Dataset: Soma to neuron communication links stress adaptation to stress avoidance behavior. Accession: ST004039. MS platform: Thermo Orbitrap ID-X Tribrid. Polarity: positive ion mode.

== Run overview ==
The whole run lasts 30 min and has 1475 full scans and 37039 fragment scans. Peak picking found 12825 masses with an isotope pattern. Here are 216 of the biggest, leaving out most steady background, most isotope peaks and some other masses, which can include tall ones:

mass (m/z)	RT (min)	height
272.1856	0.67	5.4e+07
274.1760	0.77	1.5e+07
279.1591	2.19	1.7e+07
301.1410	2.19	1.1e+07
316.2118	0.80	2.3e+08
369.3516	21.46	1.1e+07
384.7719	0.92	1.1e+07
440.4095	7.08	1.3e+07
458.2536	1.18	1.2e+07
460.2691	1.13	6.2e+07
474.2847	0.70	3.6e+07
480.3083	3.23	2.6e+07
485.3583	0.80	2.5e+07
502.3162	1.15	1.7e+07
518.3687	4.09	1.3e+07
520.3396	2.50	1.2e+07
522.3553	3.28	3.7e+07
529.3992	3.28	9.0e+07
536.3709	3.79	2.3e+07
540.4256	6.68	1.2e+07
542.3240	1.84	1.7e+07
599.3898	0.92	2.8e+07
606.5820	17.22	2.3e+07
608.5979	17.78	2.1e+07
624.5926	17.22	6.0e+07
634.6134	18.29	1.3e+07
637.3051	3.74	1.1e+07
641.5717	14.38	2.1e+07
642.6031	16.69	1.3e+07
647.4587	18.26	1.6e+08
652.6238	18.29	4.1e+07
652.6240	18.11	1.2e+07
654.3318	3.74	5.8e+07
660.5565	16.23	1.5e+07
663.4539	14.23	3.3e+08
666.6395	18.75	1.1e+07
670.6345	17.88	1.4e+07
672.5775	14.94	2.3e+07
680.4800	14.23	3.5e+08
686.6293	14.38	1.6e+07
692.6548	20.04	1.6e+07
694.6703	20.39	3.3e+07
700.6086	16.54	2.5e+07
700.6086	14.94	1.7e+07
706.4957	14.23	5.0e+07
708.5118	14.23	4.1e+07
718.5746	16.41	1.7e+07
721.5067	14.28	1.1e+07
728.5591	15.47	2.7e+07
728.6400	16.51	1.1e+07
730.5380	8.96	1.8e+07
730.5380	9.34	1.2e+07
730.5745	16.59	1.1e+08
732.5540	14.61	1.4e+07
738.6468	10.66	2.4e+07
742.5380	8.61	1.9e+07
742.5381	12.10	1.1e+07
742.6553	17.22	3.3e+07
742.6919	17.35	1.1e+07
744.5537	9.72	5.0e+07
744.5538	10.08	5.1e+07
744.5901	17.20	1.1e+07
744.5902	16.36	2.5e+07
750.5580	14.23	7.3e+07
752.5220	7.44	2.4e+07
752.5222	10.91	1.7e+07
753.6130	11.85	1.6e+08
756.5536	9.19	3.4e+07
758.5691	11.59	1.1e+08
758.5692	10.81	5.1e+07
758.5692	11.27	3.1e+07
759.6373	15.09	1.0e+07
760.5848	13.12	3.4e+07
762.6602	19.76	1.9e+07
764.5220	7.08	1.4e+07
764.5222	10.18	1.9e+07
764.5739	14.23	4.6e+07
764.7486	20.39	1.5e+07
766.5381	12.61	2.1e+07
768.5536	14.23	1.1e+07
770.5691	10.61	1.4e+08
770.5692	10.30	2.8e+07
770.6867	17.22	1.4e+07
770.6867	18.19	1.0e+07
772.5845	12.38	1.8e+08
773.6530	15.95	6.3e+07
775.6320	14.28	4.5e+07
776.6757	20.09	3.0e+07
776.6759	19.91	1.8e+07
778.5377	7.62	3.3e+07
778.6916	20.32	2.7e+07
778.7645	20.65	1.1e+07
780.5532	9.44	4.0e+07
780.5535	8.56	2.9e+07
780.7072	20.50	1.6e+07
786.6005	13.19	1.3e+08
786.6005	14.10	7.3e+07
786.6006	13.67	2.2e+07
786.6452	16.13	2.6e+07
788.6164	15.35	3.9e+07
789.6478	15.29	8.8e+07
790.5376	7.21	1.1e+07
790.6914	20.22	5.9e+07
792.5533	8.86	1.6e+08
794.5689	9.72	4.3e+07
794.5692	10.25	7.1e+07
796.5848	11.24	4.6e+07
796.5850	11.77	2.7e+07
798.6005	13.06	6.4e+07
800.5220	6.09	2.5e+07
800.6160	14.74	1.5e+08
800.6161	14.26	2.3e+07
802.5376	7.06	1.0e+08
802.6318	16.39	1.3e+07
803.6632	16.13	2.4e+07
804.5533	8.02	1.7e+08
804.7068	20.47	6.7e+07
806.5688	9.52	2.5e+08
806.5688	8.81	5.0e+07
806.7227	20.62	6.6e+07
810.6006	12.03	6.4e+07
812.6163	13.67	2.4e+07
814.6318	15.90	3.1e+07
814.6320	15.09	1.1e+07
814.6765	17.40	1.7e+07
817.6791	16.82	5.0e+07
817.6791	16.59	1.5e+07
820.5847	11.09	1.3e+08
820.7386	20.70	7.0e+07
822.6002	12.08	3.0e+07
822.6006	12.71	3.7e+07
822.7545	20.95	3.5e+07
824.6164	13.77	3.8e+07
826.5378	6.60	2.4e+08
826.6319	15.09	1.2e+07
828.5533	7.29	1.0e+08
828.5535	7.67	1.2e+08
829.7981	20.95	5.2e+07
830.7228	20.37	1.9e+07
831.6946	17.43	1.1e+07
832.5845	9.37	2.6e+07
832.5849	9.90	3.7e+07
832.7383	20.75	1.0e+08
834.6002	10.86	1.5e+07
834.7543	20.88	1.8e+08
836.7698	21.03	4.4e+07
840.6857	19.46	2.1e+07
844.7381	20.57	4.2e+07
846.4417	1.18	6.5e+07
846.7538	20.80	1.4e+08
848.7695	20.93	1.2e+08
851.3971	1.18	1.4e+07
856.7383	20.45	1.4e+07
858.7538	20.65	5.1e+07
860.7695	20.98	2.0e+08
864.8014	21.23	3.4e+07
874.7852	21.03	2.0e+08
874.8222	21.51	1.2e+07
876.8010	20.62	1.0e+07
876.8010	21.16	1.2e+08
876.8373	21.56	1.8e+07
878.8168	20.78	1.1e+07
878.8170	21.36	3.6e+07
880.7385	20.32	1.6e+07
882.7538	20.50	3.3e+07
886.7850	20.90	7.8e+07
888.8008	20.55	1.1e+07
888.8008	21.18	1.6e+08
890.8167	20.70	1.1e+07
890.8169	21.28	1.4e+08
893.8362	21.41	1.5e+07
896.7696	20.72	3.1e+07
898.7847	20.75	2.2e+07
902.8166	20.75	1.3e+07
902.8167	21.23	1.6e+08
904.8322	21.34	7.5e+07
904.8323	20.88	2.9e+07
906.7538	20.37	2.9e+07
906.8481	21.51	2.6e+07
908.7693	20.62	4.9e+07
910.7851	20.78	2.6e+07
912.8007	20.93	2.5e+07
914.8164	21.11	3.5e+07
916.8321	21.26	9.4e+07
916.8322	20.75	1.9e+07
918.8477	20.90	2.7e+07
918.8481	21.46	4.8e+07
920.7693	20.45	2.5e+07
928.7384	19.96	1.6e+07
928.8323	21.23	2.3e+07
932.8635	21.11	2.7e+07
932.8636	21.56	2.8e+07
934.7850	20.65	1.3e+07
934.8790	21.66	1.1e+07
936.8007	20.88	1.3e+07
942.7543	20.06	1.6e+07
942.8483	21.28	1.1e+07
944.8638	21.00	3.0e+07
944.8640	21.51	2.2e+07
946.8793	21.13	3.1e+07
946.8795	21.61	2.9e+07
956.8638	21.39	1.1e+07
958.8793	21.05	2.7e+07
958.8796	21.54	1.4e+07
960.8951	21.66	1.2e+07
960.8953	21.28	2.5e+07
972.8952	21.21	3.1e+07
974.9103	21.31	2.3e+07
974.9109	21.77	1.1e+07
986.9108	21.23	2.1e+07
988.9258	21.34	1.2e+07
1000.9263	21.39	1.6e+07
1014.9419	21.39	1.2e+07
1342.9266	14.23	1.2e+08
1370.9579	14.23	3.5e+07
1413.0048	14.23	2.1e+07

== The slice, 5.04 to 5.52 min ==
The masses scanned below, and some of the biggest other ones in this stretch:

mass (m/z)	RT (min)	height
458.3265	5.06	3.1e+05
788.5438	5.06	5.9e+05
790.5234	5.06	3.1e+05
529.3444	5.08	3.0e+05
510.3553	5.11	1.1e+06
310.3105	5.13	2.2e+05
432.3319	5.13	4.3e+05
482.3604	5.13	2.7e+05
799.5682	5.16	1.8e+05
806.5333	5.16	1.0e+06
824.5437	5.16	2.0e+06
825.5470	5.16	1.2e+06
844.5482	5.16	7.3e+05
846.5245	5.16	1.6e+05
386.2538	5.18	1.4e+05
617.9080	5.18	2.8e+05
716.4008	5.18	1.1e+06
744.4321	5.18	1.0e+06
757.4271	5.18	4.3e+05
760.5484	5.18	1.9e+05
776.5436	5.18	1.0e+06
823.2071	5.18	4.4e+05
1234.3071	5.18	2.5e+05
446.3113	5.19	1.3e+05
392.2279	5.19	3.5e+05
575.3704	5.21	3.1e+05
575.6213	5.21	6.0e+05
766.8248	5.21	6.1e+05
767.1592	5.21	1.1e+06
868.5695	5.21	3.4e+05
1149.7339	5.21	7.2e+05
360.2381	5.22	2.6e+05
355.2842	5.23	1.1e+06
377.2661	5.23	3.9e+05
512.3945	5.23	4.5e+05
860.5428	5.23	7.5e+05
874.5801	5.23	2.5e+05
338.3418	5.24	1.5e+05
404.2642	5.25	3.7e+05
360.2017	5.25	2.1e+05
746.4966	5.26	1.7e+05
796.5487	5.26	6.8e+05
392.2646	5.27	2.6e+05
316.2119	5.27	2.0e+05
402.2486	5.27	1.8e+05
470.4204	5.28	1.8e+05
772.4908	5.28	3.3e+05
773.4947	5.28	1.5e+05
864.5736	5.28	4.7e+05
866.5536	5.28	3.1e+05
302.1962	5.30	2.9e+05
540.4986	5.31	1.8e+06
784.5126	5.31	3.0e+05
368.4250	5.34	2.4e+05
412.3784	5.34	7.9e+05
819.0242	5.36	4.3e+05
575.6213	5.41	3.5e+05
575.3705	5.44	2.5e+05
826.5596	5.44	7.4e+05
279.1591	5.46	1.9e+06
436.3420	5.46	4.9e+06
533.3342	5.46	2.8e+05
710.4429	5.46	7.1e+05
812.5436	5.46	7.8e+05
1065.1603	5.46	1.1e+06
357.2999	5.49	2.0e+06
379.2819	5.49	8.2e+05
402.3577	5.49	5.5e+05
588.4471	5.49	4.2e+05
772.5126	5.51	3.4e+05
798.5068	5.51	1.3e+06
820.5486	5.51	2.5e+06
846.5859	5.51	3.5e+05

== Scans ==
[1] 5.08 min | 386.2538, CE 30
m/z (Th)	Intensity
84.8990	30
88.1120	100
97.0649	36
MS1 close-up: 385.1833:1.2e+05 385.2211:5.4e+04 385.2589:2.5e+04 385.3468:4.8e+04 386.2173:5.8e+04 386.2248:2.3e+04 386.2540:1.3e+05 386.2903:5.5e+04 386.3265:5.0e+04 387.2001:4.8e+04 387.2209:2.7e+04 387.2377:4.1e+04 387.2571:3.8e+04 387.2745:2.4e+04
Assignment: Ion formula probably C20H36NO6+. This scan alone may not settle the call. The spectrum may be mixed.
Fragment ions: 88.1120: C5H14N+; 97.0649: C6H9O+

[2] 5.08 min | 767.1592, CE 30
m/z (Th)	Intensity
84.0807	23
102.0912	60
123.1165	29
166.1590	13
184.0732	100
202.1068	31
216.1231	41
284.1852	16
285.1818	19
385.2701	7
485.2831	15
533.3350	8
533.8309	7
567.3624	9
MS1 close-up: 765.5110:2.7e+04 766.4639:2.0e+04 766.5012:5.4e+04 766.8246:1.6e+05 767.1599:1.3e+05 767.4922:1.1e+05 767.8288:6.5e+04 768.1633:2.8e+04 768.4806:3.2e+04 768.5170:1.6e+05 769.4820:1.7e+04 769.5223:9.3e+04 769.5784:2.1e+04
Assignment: Fragments with one fitting formula: 166.1590 C11H20N+, 123.1165 C9H15+, 102.0912 C5H12NO+, 84.0807 C5H10N+. Possible markers: 84.0807 (lysine or pipecolate immonium). Formula: undetermined. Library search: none. The spectrum may be mixed.

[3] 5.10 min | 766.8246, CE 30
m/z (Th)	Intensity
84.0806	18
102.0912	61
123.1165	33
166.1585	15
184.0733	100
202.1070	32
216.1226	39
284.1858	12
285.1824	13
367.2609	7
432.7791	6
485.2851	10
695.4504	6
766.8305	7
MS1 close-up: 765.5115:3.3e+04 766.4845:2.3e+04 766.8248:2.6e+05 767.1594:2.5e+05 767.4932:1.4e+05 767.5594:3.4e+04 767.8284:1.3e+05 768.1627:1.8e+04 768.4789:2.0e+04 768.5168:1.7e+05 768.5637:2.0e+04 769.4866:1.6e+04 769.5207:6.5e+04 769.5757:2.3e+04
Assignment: Fragments with one fitting formula: 166.1585 C11H20N+, 123.1165 C9H15+, 102.0912 C5H12NO+, 84.0806 C5H10N+. Possible markers: 84.0806 (lysine or pipecolate immonium). Formula: undetermined. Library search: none. The spectrum may be mixed.

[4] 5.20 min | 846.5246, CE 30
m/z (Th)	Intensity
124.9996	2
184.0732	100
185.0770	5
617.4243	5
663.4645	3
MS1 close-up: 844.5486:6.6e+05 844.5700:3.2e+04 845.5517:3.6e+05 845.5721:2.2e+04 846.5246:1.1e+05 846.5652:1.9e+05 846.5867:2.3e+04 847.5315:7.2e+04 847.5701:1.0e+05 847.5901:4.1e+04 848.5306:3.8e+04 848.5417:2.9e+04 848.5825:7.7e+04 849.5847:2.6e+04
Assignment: Composition C45H78NNaO10P+; not identified further. This ion alone may not settle the call.

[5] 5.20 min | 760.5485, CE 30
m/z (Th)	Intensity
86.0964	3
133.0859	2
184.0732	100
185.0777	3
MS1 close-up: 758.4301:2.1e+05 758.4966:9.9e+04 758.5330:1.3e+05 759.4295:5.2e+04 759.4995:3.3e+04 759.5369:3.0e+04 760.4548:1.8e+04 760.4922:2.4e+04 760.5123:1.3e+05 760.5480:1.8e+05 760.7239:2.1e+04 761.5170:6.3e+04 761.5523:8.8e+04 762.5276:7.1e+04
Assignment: C41H79NO9P+; most likely C41H78NO9P as [M+H]+. No structure assigned.
Fragment ions: 184.0732: C5H15NO4P+

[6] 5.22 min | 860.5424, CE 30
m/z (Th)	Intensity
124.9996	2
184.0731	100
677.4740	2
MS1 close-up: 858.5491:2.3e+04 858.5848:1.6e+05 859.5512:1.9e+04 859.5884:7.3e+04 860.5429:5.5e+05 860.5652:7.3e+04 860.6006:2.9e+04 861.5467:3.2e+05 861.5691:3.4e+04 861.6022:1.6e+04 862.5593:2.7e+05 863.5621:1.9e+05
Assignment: Composition C46H80NNaO10P+; not identified further. This ion alone may not settle the call.

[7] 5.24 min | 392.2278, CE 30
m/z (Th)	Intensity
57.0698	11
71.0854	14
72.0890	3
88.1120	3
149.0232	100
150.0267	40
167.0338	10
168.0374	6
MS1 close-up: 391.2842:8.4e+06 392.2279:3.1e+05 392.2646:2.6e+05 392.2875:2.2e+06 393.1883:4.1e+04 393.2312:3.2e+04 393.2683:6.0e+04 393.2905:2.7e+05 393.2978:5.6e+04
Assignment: Ion formula probably C18H34NO8+. This ion alone may not settle the call. The spectrum may be mixed.
Fragment ions: 57.0698: C4H9+; 71.0854: C5H11+; 149.0232: C8H5O3+; 167.0338: C8H7O4+

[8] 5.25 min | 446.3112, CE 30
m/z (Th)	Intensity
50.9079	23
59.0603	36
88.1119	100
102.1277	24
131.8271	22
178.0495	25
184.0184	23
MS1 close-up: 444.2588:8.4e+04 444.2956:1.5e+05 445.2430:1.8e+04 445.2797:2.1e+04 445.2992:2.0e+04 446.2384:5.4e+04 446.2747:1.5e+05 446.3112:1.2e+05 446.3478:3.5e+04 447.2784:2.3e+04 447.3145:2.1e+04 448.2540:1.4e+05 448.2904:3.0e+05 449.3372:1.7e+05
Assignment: Fragments with one fitting formula: 102.1277 C6H16N+, 88.1119 C5H14N+, 59.0603 C2H7N2+. Formula: undetermined. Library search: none. The spectrum may be mixed.

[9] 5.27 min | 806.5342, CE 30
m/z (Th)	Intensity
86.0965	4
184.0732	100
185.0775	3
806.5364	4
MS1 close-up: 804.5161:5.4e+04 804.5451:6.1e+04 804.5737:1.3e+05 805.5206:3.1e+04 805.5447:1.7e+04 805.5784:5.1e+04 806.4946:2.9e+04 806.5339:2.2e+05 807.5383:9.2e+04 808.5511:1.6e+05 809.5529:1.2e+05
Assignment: Ion formula probably C45H77NO9P+.
Fragment ions: 86.0965: C5H12N+; 184.0732: C5H15NO4P+; 806.5364: precursor

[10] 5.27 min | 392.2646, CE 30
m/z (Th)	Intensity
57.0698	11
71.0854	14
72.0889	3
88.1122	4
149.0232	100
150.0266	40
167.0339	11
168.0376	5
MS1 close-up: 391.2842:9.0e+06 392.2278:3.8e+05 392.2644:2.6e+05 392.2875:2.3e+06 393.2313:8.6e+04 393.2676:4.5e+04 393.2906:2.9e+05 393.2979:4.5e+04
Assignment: Ion formula probably C19H38NO7+. This ion alone may not settle the call. The spectrum may be mixed.
Fragment ions: 57.0698: C4H9+; 71.0854: C5H11+; 149.0232: C8H5O3+; 167.0339: C8H7O4+

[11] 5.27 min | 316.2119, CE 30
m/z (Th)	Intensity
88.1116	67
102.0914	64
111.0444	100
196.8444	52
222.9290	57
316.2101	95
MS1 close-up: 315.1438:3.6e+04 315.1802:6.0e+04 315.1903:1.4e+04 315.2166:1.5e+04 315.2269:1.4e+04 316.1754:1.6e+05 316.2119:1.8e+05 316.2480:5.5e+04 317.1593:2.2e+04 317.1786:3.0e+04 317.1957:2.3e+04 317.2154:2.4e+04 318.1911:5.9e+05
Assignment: Ion formula probably C16H30NO5+. The spectrum may be mixed.
Fragment ions: 88.1116: C5H14N+; 102.0914: C5H12NO+; 111.0444: C6H7O2+; 316.2101: precursor

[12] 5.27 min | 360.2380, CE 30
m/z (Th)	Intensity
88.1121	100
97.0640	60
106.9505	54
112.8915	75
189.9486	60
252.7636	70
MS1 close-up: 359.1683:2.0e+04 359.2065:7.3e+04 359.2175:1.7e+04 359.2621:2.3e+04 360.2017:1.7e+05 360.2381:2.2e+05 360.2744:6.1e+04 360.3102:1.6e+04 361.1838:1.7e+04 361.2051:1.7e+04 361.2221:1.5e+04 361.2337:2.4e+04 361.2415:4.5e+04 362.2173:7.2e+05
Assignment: Ion formula probably C18H34NO6+. Some main peaks are unassigned, so the spectrum may be mixed. The spectrum may be mixed.

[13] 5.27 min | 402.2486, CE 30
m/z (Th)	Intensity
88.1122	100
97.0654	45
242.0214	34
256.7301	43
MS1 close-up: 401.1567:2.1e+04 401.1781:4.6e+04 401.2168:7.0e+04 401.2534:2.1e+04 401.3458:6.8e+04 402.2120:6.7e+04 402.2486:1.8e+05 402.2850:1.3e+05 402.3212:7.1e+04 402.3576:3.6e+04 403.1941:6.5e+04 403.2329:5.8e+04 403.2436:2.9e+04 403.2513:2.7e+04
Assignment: Ion formula probably C20H36NO7+. This ion alone may not settle the call. The spectrum may be mixed.
Fragment ions: 88.1122: C5H14N+; 97.0654: C6H9O+

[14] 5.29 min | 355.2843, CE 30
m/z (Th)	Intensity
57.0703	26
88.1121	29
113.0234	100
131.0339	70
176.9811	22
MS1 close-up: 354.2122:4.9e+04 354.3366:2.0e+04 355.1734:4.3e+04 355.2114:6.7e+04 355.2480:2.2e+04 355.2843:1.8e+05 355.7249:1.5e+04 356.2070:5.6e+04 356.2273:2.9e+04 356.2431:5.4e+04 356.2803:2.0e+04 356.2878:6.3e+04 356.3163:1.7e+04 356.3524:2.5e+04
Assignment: C21H39O4+; most likely C21H38O4 as [M+H]+. No structure assigned.
Chance of each structure for C21H38O4 [M+H]+: bis(2-ethylhexyl) 2-methylidenebutanedioate, C=C(CC(=O)OCC(CC)CCCC)C(=O)OCC(CC)CCCC: 9%; dioctyl 2-ethylidenepropanedioate, CC=C(C(=O)OCCCCCCCC)C(=O)OCCCCCCCC: 7%; dioctyl 2-methylidenebutanedioate, C=C(CC(=O)OCCCCCCCC)C(=O)OCCCCCCCC: 5%; dioctyl (Z)-2-methylbut-2-enedioate, CCCCCCCCOC(=O)C=C(C)C(=O)OCCCCCCCC: 4%; dioctyl cyclopropane-1,1-dicarboxylate, CCCCCCCCOC(=O)C1(C(=O)OCCCCCCCC)CC1: 4%; other: 71%
Fragment ions: 57.0703: C4H9+; 113.0234: C5H5O3+; 131.0339: C5H7O4+

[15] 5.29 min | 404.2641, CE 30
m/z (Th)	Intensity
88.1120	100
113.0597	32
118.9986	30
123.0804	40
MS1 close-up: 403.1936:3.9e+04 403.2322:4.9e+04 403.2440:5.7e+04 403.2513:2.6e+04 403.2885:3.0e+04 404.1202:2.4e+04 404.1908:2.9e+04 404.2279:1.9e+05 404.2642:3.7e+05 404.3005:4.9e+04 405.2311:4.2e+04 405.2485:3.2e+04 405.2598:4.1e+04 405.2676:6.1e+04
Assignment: Ion formula probably C20H38NO7+. This scan alone may not settle the call.
Fragment ions: 88.1120: C5H14N+; 113.0597: C6H9O2+; 123.0804: C8H11O+

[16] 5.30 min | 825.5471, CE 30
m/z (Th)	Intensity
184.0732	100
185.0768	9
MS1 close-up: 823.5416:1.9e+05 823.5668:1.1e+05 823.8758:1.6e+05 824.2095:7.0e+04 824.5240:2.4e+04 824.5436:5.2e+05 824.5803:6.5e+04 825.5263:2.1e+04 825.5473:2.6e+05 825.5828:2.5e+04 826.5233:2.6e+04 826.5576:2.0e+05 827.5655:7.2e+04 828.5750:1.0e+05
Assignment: Composition C45H79NO10P+; not identified further. What was isolated is the M+1 isotope of that ion.

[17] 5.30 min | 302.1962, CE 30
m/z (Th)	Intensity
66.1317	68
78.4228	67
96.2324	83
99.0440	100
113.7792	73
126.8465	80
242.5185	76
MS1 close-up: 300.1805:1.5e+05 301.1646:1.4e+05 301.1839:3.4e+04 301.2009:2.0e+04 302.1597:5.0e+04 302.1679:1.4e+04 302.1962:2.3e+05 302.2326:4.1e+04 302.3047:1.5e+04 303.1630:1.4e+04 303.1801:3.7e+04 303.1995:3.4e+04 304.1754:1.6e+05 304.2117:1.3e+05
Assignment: Composition C15H28NO5+; not identified further. This scan alone may not settle the call. Some main peaks are unassigned, so the spectrum may be mixed.

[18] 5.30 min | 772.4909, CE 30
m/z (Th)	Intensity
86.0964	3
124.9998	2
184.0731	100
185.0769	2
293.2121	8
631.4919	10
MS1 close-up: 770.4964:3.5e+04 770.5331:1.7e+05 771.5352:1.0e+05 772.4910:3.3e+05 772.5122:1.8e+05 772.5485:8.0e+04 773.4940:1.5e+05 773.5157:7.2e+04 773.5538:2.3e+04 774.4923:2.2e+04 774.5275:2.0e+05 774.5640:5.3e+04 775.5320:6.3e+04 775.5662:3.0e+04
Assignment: Fragments are those of a phosphatidylcholine. Mass fits PC 36:9, C44H70NO8P, as [M+H]+. Sum composition; the individual chains are not resolved.
Fragment ions: 184.0731: C5H15NO4P+

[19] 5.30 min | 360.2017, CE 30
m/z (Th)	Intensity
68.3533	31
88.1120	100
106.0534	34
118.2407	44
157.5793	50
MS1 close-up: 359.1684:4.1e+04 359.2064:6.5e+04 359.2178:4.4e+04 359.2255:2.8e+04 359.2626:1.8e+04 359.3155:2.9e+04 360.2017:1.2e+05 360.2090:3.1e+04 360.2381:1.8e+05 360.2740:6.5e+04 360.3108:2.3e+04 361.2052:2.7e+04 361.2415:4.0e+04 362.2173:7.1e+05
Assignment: Ion formula probably C17H30NO7+. This scan alone may not settle the call. Some main peaks are unassigned, so the spectrum may be mixed. The spectrum may be mixed.

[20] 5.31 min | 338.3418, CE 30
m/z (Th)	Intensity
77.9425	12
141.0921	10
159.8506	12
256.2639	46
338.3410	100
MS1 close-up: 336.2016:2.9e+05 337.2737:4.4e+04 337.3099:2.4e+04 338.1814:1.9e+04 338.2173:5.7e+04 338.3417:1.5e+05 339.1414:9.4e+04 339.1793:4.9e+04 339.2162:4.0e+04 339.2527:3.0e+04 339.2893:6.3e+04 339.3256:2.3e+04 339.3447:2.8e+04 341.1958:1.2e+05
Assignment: Ion formula probably C22H44NO+. The spectrum may be mixed.
Chance of each structure for C22H43NO [M+H]+: N-cyclohexylhexadecanamide, CCCCCCCCCCCCCCCC(=O)NC1CCCCC1: 17%; other: 83%
Fragment ions: 256.2639: C16H34NO+ (C6H10 lost); 338.3410: precursor

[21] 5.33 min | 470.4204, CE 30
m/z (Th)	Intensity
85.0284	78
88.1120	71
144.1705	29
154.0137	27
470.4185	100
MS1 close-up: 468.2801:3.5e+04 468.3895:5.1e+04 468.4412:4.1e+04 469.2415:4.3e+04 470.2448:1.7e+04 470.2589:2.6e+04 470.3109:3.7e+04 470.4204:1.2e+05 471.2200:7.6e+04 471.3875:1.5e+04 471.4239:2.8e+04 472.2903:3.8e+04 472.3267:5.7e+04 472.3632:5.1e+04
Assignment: Composition C28H56NO4+; not identified further.
Fragment ions: 85.0284: C4H5O2+; 88.1120: C5H14N+; 470.4185: precursor

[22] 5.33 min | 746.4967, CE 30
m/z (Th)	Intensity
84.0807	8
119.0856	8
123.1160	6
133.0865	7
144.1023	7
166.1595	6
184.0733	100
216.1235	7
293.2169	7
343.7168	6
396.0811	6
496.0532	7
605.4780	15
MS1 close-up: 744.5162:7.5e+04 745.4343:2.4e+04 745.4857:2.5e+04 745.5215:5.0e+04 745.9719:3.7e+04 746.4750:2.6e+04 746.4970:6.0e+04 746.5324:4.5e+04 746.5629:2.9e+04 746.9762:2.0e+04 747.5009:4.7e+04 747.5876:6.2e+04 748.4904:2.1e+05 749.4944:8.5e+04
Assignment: Ion formula probably C39H73NO10P+. The spectrum may be mixed.
Fragment ions: 84.0807: C5H10N+; 119.0856: C9H11+; 123.1160: C9H15+; 144.1023: C7H14NO2+; 166.1595: C11H20N+; 184.0733: C5H15NO4P+; 216.1235: C10H18NO4+; 605.4780: C37H65O6+ (C2H8NO4P lost)

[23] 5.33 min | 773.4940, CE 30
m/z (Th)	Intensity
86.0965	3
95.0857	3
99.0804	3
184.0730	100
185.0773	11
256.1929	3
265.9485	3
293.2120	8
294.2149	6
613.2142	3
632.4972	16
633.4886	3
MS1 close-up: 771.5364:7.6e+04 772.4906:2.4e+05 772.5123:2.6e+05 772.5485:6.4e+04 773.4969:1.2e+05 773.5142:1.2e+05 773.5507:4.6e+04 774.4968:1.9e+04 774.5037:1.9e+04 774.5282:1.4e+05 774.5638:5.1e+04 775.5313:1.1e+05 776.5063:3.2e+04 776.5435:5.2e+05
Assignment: Probably PC 36:9, C44H70NO8P, as [M+H]+. What was isolated is the M+1 isotope of that ion. The spectrum may be mixed.

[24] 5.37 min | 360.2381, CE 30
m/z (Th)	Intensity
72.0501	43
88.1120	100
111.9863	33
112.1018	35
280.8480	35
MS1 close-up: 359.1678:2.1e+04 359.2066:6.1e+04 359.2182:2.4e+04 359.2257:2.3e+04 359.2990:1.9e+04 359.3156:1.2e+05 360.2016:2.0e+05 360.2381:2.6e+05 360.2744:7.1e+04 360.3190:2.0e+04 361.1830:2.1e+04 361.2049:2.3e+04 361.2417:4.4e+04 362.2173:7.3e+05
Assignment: Composition C18H34NO6+; not identified further. This scan alone may not settle the call. Some main peaks are unassigned, so the spectrum may be mixed. The spectrum may be mixed.

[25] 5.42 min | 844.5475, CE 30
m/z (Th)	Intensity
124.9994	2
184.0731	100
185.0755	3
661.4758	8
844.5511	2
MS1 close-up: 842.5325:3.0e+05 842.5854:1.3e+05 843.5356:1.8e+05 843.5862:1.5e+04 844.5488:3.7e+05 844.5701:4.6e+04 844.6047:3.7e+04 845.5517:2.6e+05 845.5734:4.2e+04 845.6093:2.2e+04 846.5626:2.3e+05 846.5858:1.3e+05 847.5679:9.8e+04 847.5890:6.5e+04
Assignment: Ion formula probably C46H80NNaO9P+. This ion alone may not settle the call.
Fragment ions: 661.4758: C34H71NaO8P+ (C12H9NO lost); 844.5511: precursor

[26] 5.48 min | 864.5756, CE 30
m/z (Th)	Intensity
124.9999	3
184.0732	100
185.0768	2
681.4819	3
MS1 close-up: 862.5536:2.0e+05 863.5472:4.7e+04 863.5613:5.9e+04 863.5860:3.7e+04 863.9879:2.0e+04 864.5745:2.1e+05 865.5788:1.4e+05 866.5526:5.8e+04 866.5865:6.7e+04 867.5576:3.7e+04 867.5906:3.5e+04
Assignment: Tentatively CCCCCC=CCC(O)C=CC=CCC=CCCCC(=O)OC(COC(=O)CCCCCCCCCCc1oc(CCC)c(C)c1C)COP(=O)([O-])OCC[N+](C)(C)C or a related isomer (C48H82NO10P, [M+H]+).
Fragment ions: 184.0732: C5H15NO4P+

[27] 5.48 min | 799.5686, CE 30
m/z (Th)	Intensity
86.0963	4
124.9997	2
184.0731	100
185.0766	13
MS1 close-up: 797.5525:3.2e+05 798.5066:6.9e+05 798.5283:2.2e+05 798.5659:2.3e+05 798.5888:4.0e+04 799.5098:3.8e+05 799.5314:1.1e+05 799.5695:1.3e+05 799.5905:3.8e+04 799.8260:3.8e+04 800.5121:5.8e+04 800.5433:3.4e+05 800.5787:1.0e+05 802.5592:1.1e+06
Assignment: [M+H]+ of PC 36:4;O, C44H80NO9P. What was isolated is the M+1 isotope of that ion. The spectrum may be mixed.

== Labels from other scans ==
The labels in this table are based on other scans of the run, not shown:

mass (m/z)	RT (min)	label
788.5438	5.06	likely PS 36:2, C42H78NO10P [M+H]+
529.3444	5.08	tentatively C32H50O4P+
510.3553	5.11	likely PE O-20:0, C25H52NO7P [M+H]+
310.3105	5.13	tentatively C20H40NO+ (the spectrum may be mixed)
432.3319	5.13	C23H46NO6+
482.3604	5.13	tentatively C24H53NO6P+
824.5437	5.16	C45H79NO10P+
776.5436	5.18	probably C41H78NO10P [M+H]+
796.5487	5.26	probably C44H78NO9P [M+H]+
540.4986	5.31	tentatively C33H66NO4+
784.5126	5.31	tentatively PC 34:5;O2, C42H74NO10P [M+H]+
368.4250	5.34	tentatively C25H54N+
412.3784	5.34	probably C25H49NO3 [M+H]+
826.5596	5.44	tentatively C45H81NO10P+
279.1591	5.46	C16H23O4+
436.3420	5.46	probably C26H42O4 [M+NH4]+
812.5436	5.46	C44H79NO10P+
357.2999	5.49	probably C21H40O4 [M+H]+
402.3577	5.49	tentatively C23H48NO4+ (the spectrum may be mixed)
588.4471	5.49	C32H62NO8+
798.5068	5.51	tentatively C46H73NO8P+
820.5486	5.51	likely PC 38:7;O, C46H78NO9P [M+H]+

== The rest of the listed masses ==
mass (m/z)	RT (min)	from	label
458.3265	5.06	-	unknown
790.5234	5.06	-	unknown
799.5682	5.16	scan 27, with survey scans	probably an isotope peak of 798.5648
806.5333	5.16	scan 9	tentatively C45H77NO9P+
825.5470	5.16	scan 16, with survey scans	probably an isotope peak of 824.5437
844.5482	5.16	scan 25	tentatively C46H80NNaO9P+
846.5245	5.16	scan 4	probably C45H78NNaO10P+
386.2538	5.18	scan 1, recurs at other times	tentatively C20H36NO6+ (the spectrum may be mixed) (perhaps background, or a peak's tail)
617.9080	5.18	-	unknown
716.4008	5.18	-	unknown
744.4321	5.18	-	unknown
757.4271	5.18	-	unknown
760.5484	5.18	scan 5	probably C41H78NO9P [M+H]+
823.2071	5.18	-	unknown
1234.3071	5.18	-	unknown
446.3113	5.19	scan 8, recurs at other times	unknown (perhaps background, or a peak's tail)
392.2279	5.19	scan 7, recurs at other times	tentatively C18H34NO8+ (the spectrum may be mixed) (perhaps background, or a peak's tail)
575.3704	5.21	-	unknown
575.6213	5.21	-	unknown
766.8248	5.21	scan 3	unknown
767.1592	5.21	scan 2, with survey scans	probably an isotope peak of 766.8248
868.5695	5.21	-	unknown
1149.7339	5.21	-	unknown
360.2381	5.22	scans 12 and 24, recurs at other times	tentatively C18H34NO6+ (the spectrum may be mixed) (perhaps background, or a peak's tail)
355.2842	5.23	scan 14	probably C21H38O4 [M+H]+
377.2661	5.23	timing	probably [M+Na]+ of the molecule that gives 355.2842 (C21H38O4)
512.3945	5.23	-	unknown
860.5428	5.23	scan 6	probably C46H80NNaO10P+
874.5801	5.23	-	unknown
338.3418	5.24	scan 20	tentatively C22H44NO+ (the spectrum may be mixed)
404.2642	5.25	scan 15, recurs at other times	tentatively C20H38NO7+ (perhaps background, or a peak's tail)
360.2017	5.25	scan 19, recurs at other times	tentatively C17H30NO7+ (the spectrum may be mixed) (perhaps background, or a peak's tail)
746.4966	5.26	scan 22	tentatively C39H73NO10P+ (the spectrum may be mixed)
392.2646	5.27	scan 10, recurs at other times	tentatively C19H38NO7+ (the spectrum may be mixed) (perhaps background, or a peak's tail)
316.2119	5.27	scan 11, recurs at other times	tentatively C16H30NO5+ (the spectrum may be mixed) (perhaps background, or a peak's tail)
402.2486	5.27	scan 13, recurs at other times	tentatively C20H36NO7+ (the spectrum may be mixed) (perhaps background, or a peak's tail)
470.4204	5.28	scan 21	C28H56NO4+
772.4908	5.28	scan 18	PC 36:9, C44H70NO8P [M+H]+
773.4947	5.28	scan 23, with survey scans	probably an isotope peak of 772.4908
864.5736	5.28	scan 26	tentatively CCCCCC=CCC(O)C=CC=CCC=CCCCC(=O)OC(COC(=O)CCCCCCCCCCc1oc(CCC)c(C)c1C)COP(=O)([O-])OCC[N+](C)(C)C or an isomer, C48H82NO10P [M+H]+
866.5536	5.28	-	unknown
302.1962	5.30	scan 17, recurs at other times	probably C15H28NO5+ (the spectrum may be mixed) (perhaps background, or a peak's tail)
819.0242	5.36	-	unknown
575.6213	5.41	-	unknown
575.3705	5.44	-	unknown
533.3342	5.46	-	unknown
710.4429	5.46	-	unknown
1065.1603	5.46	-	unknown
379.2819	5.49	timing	probably [M+Na]+ of the molecule that gives 357.2999 (C21H40O4)
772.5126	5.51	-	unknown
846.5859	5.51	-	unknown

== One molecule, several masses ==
- At 5.23 min, 2 masses probably come from one molecule, C21H38O4: 355.2842 [M+H]+ and 377.2661 [M+Na]+.
- At 5.49 min, 2 masses probably come from one molecule, C21H40O4: 357.2999 [M+H]+ and 379.2819 [M+Na]+.